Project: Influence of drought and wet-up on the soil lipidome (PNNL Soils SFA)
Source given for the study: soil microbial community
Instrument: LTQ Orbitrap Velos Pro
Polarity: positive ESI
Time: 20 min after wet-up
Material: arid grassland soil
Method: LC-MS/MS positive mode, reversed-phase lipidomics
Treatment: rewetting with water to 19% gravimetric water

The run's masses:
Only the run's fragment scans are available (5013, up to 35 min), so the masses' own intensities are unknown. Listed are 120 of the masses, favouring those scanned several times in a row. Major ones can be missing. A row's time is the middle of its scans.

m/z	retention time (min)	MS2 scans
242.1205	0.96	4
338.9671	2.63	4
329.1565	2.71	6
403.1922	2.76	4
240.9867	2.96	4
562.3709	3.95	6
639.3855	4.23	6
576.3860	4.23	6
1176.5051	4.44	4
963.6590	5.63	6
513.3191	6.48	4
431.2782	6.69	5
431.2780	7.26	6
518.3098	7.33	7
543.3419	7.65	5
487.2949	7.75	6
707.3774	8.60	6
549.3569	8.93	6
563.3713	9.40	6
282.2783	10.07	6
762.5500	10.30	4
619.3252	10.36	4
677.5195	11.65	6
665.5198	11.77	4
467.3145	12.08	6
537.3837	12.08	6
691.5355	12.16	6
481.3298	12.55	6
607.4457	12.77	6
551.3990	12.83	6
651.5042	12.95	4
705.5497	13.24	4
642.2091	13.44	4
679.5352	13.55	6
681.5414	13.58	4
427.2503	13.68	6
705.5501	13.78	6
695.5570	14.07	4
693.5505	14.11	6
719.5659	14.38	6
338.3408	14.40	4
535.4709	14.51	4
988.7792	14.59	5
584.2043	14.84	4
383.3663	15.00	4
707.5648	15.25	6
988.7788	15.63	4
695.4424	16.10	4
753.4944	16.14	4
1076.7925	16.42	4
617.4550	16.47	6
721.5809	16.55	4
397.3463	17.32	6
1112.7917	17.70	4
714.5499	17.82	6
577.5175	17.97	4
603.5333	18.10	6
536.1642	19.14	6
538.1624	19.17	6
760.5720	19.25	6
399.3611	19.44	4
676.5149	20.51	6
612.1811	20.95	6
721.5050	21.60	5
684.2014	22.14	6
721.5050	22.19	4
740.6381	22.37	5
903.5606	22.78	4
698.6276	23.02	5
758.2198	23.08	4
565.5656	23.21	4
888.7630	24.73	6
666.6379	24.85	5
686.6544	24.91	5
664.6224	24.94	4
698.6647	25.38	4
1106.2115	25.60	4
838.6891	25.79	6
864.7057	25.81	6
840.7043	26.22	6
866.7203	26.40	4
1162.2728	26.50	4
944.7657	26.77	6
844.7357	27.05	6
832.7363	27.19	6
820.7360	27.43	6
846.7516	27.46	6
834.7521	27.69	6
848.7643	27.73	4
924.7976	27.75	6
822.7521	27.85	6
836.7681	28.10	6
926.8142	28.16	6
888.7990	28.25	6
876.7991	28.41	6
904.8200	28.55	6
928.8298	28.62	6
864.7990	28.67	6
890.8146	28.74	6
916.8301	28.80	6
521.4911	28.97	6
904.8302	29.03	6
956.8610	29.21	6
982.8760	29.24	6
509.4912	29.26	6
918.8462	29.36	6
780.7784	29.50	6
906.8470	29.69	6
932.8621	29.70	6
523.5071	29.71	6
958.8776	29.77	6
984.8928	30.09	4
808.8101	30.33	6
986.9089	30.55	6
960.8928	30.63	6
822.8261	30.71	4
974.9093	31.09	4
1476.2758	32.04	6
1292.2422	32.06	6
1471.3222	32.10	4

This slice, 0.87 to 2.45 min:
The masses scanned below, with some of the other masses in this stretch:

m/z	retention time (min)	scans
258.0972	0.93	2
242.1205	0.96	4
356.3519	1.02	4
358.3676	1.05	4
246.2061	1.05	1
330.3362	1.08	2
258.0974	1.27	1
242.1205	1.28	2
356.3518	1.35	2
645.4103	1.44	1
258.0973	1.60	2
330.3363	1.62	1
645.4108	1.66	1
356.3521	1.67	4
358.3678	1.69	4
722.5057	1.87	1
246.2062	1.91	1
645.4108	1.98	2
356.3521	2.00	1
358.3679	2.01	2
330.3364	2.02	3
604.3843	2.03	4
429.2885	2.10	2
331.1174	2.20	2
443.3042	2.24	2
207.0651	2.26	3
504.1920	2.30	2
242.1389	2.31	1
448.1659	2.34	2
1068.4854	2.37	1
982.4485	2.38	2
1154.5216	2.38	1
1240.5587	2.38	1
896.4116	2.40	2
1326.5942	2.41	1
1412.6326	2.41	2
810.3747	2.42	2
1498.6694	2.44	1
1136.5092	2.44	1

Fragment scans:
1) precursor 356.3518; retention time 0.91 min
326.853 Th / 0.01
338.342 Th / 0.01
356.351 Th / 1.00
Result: Ion formula probably C22H46NO2+. A better scan would help confirm this.

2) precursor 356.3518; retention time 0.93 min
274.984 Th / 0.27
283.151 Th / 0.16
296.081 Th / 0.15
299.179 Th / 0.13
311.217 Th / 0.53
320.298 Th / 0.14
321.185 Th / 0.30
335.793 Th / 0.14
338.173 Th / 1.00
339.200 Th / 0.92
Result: Ion formula probably C22H46NO2+. Much of the strong signal is not assigned to this ion.

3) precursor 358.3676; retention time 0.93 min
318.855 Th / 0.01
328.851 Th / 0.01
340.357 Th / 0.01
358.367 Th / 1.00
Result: Ion formula probably C22H48NO2+.

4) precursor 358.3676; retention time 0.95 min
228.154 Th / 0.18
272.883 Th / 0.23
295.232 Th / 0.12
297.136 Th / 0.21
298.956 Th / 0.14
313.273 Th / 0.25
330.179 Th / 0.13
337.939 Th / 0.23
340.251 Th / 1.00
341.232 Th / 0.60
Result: Ion formula probably C22H48NO2+. A better scan would help confirm this. Much of the strong signal is not assigned to this ion.

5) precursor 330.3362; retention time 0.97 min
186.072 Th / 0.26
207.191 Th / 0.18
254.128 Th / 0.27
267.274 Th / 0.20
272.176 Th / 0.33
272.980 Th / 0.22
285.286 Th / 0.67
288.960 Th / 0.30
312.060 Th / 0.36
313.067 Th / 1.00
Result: Ion formula probably C20H44NO2+. Much of the strong signal is not assigned to this ion.

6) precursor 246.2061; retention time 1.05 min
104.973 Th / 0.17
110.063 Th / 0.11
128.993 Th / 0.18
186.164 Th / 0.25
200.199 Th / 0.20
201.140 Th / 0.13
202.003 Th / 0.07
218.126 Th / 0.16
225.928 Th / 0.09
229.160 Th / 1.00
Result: Ion formula probably C13H28NO3+. Much of the strong signal is not assigned to this ion.

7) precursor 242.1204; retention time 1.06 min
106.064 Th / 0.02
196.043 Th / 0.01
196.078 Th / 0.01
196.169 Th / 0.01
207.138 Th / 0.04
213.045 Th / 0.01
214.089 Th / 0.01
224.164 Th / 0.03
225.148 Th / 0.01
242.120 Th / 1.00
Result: Ion formula probably C12H20NO2S+. This spectrum alone may not be enough to confirm it.

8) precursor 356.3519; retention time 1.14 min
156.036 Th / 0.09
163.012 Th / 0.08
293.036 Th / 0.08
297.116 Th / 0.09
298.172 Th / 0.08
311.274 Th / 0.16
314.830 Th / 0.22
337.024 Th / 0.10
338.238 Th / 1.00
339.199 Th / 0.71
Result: Ion formula probably C22H46NO2+. Much of the strong signal is not assigned to this ion.

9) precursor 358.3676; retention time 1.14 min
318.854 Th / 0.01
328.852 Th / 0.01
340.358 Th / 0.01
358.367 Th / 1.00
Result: Ion formula probably C22H48NO2+.

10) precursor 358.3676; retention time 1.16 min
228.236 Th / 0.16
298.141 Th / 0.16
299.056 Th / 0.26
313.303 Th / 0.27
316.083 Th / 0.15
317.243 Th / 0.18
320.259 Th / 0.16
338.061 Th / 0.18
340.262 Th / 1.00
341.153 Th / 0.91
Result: Ion formula probably C22H48NO2+. Much of the strong signal is not assigned to this ion.

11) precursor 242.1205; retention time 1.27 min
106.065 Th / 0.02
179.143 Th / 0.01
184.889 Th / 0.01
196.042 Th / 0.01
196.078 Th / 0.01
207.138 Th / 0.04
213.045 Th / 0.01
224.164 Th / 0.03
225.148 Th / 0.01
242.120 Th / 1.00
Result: Losses from the precursor: C2H6O to 196.078. By mass alone: 106.065 C7H8N+. No confident formula. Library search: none.

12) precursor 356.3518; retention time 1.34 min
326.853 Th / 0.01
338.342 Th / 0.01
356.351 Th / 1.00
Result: Ion formula probably C22H46NO2+. A better scan would help confirm this.

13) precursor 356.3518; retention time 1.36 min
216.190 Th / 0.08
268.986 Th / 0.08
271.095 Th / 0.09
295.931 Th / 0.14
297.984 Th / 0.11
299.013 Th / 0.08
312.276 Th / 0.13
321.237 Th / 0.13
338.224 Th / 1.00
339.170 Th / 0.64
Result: Ion formula probably C22H46NO2+. Much of the strong signal is not assigned to this ion.

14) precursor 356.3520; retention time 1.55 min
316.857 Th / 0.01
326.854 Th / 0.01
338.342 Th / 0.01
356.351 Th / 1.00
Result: Ion formula C22H46NO2+; adduct and structure open.

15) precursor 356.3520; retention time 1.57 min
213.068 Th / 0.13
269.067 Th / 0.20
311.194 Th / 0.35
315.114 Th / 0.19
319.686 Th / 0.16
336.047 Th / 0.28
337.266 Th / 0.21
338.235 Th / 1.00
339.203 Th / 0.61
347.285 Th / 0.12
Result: Ion formula probably C22H46NO2+. Much of the strong signal is not assigned to this ion.

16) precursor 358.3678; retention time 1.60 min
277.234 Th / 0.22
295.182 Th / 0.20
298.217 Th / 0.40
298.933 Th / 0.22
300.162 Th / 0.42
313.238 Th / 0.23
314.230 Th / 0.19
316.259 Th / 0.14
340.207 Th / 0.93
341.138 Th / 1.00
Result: No confident formula. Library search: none.

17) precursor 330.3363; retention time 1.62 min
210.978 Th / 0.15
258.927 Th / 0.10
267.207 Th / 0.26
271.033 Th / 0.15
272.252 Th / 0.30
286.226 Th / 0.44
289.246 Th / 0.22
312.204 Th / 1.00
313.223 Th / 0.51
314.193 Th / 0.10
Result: Ion formula probably C20H44NO2+. Much of the strong signal is not assigned to this ion.

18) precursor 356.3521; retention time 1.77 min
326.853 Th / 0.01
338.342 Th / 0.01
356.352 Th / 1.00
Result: Ion formula probably C22H46NO2+. A better scan would help confirm this.
Assigned peaks: m/z 338.342 C22H44NO+ (H2O lost); m/z 356.352 C22H46NO2+ (precursor)

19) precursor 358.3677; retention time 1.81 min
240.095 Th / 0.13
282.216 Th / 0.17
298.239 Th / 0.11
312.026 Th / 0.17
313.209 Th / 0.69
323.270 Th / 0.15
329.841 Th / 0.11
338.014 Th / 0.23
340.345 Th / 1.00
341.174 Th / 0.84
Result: Ion formula probably C22H48NO2+. Much of the strong signal is not assigned to this ion.

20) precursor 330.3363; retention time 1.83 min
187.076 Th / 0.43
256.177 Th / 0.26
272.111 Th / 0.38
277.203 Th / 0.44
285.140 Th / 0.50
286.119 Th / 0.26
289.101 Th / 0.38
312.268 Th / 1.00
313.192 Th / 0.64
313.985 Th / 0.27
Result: Ion formula probably C20H44NO2+. Much of the strong signal is not assigned to this ion.

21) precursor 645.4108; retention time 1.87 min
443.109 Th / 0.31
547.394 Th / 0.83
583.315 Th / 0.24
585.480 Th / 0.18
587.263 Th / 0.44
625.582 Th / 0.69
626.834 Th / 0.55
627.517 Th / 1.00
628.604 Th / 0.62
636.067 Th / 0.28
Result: Ion formula probably C36H57N2O8+. Another ion of the same compound would help confirm this. Much of the strong signal is not assigned to this ion.

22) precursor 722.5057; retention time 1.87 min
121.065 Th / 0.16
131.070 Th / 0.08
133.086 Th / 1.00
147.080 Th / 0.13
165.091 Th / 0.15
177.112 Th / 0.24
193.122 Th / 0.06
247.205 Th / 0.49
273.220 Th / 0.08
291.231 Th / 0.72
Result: Tentatively CCCCCCCCCc1ccc(OCCOCCOCCOCCOCCOCCOCCOCCOCCOCCOCCO)cc1 or a related isomer (C37H68O12, [M+NH4]+). Likely class: Phenol ethers.
Assigned peaks: m/z 121.065 C8H9O+; m/z 131.070 C6H11O3+; m/z 133.086 C6H13O3+; m/z 147.080 C10H11O+; m/z 165.091 C10H13O2+; m/z 177.112 C8H17O4+; m/z 193.122 C12H17O2+; m/z 247.205 C17H27O+; m/z 273.220 C19H29O+; m/z 291.231 C19H31O2+
Structure candidates for C37H68O12 [M+NH4]+, most likely first: CCCCCCCCCc1ccc(OCCOCCOCCOCCOCCOCCOCCOCCOCCOCCOCCO)cc1 (39%); CCCCCCC(C)(C)c1ccc(OCCOCCOCCOCCOCCOCCOCCOCCOCCOCCOCCO)cc1 (5%); CCC(C)CCC(CC)c1ccc(OCCOCCOCCOCCOCCOCCOCCOCCOCCOCCOCCO)cc1 (5%); CCCCCC(C)(CC)c1ccc(OCCOCCOCCOCCOCCOCCOCCOCCOCCOCCOCCO)cc1 (4%); none of these (47%)

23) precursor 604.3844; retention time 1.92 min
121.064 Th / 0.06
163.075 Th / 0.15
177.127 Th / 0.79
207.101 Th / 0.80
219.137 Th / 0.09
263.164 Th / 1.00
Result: Likely Cc1cc(CCC(=O)OCCOCCOCCOC(=O)CCc2cc(C)c(O)c(C(C)(C)C)c2)cc(C(C)(C)C)c1O (C34H50O8, [M+NH4]+).
Assigned peaks: m/z 121.064 C8H9O+; m/z 163.075 C10H11O2+; m/z 177.127 C12H17O+ (piece *Cc1cc(C)c(O)c(C(C)(C)C)c1); m/z 207.101 C12H15O3+; m/z 219.137 C14H19O2+ (piece *C(=O)CCc1cc(C)c(O)c(C(C)(C)C)c1); m/z 263.164 C16H23O3+ (piece *CCOC(=O)CCc1cc(C)c(O)c(C(C)(C)C)c1)
Structure candidates for C34H50O8 [M+NH4]+, most likely first: Cc1cc(CCC(=O)OCCOCCOCCOC(=O)CCc2cc(C)c(O)c(C(C)(C)C)c2)cc(C(C)(C)C)c1O (83%); none of these (17%)

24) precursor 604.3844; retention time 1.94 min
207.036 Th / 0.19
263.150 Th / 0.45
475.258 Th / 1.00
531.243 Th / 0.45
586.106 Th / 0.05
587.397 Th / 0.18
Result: Ion formula C34H54NO8+; adduct and structure open. A better scan would help confirm this.

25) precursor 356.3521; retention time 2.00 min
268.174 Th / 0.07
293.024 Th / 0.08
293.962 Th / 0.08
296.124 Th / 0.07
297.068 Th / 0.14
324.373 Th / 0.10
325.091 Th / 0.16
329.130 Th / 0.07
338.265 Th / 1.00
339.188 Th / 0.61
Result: Ion formula probably C22H46NO2+. Much of the strong signal is not assigned to this ion.

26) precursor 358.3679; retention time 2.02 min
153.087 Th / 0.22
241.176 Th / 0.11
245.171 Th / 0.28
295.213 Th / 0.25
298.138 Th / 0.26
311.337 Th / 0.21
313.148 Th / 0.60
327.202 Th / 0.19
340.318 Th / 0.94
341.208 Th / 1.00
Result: Ion formula probably C22H48NO2+. A better scan would help confirm this. Much of the strong signal is not assigned to this ion.

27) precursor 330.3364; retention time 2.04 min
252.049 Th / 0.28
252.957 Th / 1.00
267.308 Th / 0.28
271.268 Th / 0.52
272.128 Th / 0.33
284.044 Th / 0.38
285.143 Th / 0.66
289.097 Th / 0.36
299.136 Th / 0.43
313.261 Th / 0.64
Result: Ion formula probably C20H44NO2+. Much of the strong signal is not assigned to this ion.

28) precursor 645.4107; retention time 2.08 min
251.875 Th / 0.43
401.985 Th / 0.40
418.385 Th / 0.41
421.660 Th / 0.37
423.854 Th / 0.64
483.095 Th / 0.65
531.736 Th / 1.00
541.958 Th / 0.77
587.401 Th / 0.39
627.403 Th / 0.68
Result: Ion formula probably C36H57N2O8+. Another ion of the same compound would help confirm this. Much of the strong signal is not assigned to this ion.

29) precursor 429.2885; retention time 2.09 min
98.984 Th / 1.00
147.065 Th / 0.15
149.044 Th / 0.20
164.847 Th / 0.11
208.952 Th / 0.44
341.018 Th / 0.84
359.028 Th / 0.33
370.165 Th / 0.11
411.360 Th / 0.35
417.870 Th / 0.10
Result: Reads as siloxane background ion.

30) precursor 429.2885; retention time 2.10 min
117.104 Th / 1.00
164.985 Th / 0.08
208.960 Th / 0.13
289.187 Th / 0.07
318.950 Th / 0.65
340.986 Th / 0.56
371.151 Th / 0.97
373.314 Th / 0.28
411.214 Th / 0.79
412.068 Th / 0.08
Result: Reads as siloxane background ion. A better scan would help confirm this.

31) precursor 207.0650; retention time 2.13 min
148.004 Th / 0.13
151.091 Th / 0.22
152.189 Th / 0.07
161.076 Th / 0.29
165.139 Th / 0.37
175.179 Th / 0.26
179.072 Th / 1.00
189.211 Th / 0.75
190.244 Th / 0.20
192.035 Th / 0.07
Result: Ion formula C11H11O4+; adduct and structure open. A better scan would help confirm this. Much of the strong signal is not assigned to this ion.

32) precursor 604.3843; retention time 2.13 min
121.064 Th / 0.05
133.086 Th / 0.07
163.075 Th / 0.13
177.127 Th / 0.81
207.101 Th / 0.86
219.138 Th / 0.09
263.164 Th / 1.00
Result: Likely Cc1cc(CCC(=O)OCCOCCOCCOC(=O)CCc2cc(C)c(O)c(C(C)(C)C)c2)cc(C(C)(C)C)c1O (C34H50O8, [M+NH4]+). Likely class: Benzene and substituted derivatives.
Assigned peaks: m/z 121.064 C8H9O+; m/z 163.075 C10H11O2+; m/z 177.127 C12H17O+ (piece *Cc1cc(C)c(O)c(C(C)(C)C)c1); m/z 207.101 C12H15O3+; m/z 219.138 C14H19O2+ (piece *C(=O)CCc1cc(C)c(O)c(C(C)(C)C)c1); m/z 263.164 C16H23O3+ (piece *CCOC(=O)CCc1cc(C)c(O)c(C(C)(C)C)c1)
Structure candidates for C34H50O8 [M+NH4]+, most likely first: Cc1cc(CCC(=O)OCCOCCOCCOC(=O)CCc2cc(C)c(O)c(C(C)(C)C)c2)cc(C(C)(C)C)c1O (82%); none of these (18%)

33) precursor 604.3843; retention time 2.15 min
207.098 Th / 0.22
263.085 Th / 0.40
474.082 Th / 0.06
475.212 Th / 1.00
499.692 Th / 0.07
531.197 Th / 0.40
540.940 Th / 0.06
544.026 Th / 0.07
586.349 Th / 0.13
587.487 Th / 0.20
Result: Ion formula C34H54NO8+; adduct and structure open. A better scan would help confirm this. Much of the strong signal is not assigned to this ion.

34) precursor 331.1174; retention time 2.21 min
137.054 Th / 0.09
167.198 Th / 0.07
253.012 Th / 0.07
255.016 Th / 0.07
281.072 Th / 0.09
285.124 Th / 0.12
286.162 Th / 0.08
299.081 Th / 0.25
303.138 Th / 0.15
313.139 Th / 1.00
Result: Ion formula C18H19O6+; adduct and structure open. A better scan would help confirm this. Much of the strong signal is not assigned to this ion.

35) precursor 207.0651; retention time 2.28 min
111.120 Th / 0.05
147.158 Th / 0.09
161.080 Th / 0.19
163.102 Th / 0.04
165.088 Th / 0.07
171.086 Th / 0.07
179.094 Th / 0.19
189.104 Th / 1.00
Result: Ion formula probably C11H11O4+. A better scan would help confirm this. Much of the strong signal is not assigned to this ion.

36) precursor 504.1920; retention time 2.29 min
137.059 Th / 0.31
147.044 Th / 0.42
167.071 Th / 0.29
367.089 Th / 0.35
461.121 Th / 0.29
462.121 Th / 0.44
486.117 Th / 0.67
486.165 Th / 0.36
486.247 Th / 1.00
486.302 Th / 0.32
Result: By mass alone: 167.071 C9H11O3+. No confident formula. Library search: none.

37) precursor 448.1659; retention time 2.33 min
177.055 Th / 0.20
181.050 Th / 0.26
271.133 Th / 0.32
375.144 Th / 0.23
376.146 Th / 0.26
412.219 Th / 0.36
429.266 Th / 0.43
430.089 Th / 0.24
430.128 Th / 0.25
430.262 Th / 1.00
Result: No confident formula. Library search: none.

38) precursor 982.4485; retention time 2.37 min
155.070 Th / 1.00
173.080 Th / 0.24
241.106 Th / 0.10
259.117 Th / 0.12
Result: Ion C44H72NO23+, likely [M+NH4]+ of C44H68O23; structure open.
Assigned peaks: m/z 155.070 C8H11O3+; m/z 173.080 C8H13O4+; m/z 241.106 C12H17O5+; m/z 259.117 C12H19O6+
Structure candidates for C44H68O23 [M+NH4]+, most likely first: CC(O)CC(=O)OC(C)CC(=O)OC(C)CC(=O)OC(C)CC(=O)OC(C)CC(=O)OC(C)CC(=O)OC(C)CC(=O)OC(C)CC(=O)OC(C)CC(=O)OC(C)CC(=O)OC(C)CC(=O)O (in silico) (20%); none of these (80%)

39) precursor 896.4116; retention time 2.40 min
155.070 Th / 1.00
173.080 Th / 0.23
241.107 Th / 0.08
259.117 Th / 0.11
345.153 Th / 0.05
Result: Likely CC(O)CC(=O)OC(C)CC(=O)OC(C)CC(=O)OC(C)CC(=O)OC(C)CC(=O)OC(C)CC(=O)OC(C)CC(=O)OC(C)CC(=O)OC(C)CC(=O)OC(C)CC(=O)O (C40H62O21, [M+NH4]+). Likely class: Carboxylic acids and derivatives.
Assigned peaks: m/z 155.070 C8H11O3+; m/z 173.080 C8H13O4+; m/z 241.107 C12H17O5+; m/z 259.117 C12H19O6+; m/z 345.153 C16H25O8+
Structure candidates for C40H62O21 [M+NH4]+, most likely first: CC(O)CC(=O)OC(C)CC(=O)OC(C)CC(=O)OC(C)CC(=O)OC(C)CC(=O)OC(C)CC(=O)OC(C)CC(=O)OC(C)CC(=O)OC(C)CC(=O)OC(C)CC(=O)O (72%); none of these (28%)

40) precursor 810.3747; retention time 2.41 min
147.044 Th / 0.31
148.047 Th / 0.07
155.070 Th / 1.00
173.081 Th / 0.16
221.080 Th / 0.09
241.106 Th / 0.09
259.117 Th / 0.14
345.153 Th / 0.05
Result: [M+NH4]+ of C36H56O19; best candidate, uncertain: CC(O)CC(=O)OC(C)CC(=O)OC(C)CC(=O)OC(C)CC(=O)OC(C)CC(=O)OC(C)CC(=O)OC(C)CC(=O)OC(C)CC(=O)OC(C)CC(=O)O.
Assigned peaks: m/z 147.044 C9H7O2+; m/z 155.070 C8H11O3+; m/z 173.081 C8H13O4+; m/z 221.080 C12H13O4+; m/z 241.106 C12H17O5+; m/z 259.117 C12H19O6+; m/z 345.153 C16H25O8+
Structure candidates for C36H56O19 [M+NH4]+, most likely first: CC(O)CC(=O)OC(C)CC(=O)OC(C)CC(=O)OC(C)CC(=O)OC(C)CC(=O)OC(C)CC(=O)OC(C)CC(=O)OC(C)CC(=O)OC(C)CC(=O)O (67%); none of these (33%)

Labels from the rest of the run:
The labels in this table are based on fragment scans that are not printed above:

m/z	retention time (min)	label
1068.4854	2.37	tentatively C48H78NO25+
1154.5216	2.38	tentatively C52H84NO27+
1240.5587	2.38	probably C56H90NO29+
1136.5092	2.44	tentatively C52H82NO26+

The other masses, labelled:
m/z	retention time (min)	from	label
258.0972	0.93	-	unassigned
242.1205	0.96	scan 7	tentatively C12H20NO2S+
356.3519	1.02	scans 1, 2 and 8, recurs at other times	tentatively C22H46NO2+ (perhaps background, or a peak's tail)
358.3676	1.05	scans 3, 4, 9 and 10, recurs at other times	tentatively C22H48NO2+ (perhaps background, or a peak's tail)
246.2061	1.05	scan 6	tentatively C13H28NO3+ (the spectrum may be mixed)
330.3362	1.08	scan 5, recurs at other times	tentatively C20H44NO2+ (the spectrum may be mixed) (perhaps background, or a peak's tail)
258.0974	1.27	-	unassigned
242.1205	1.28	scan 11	unassigned
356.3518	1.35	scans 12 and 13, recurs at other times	tentatively C22H46NO2+ (perhaps background, or a peak's tail)
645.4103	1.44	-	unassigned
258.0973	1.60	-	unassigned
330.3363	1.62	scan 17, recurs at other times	tentatively C20H44NO2+ (the spectrum may be mixed) (perhaps background, or a peak's tail)
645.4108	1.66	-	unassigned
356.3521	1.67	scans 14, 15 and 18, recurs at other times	probably C22H46NO2+ (perhaps background, or a peak's tail)
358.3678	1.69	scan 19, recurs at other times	tentatively C22H48NO2+ (the spectrum may be mixed) (perhaps background, or a peak's tail)
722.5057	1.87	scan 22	tentatively CCCCCCCCCc1ccc(OCCOCCOCCOCCOCCOCCOCCOCCOCCOCCOCCO)cc1 or an isomer, C37H68O12 [M+NH4]+, usually a lab contaminant
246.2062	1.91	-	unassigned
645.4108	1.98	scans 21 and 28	tentatively C36H57N2O8+ (the spectrum may be mixed)
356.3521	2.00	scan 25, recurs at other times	tentatively C22H46NO2+ (the spectrum may be mixed) (perhaps background, or a peak's tail)
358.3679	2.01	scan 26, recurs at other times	tentatively C22H48NO2+ (the spectrum may be mixed) (perhaps background, or a peak's tail)
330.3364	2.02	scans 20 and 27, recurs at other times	tentatively C20H44NO2+ (the spectrum may be mixed) (perhaps background, or a peak's tail)
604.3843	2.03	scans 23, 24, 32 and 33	likely Cc1cc(CCC(=O)OCCOCCOCCOC(=O)CCc2cc(C)c(O)c(C(C)(C)C)c2)cc(C(C)(C)C)c1O, C34H50O8 [M+NH4]+, usually a lab contaminant
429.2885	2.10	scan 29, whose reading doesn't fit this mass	unassigned
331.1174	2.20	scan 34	probably C18H19O6+ (the spectrum may be mixed)
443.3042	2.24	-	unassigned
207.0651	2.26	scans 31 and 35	probably C11H11O4+ (the spectrum may be mixed)
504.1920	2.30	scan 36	unassigned
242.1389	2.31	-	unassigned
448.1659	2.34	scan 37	unassigned
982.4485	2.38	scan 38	probably C44H68O23 [M+NH4]+
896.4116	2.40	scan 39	likely CC(O)CC(=O)OC(C)CC(=O)OC(C)CC(=O)OC(C)CC(=O)OC(C)CC(=O)OC(C)CC(=O)OC(C)CC(=O)OC(C)CC(=O)OC(C)CC(=O)OC(C)CC(=O)O, C40H62O21 [M+NH4]+
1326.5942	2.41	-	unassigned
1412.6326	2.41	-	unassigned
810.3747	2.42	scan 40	tentatively CC(O)CC(=O)OC(C)CC(=O)OC(C)CC(=O)OC(C)CC(=O)OC(C)CC(=O)OC(C)CC(=O)OC(C)CC(=O)OC(C)CC(=O)OC(C)CC(=O)O, C36H56O19 [M+NH4]+, usually a lab contaminant
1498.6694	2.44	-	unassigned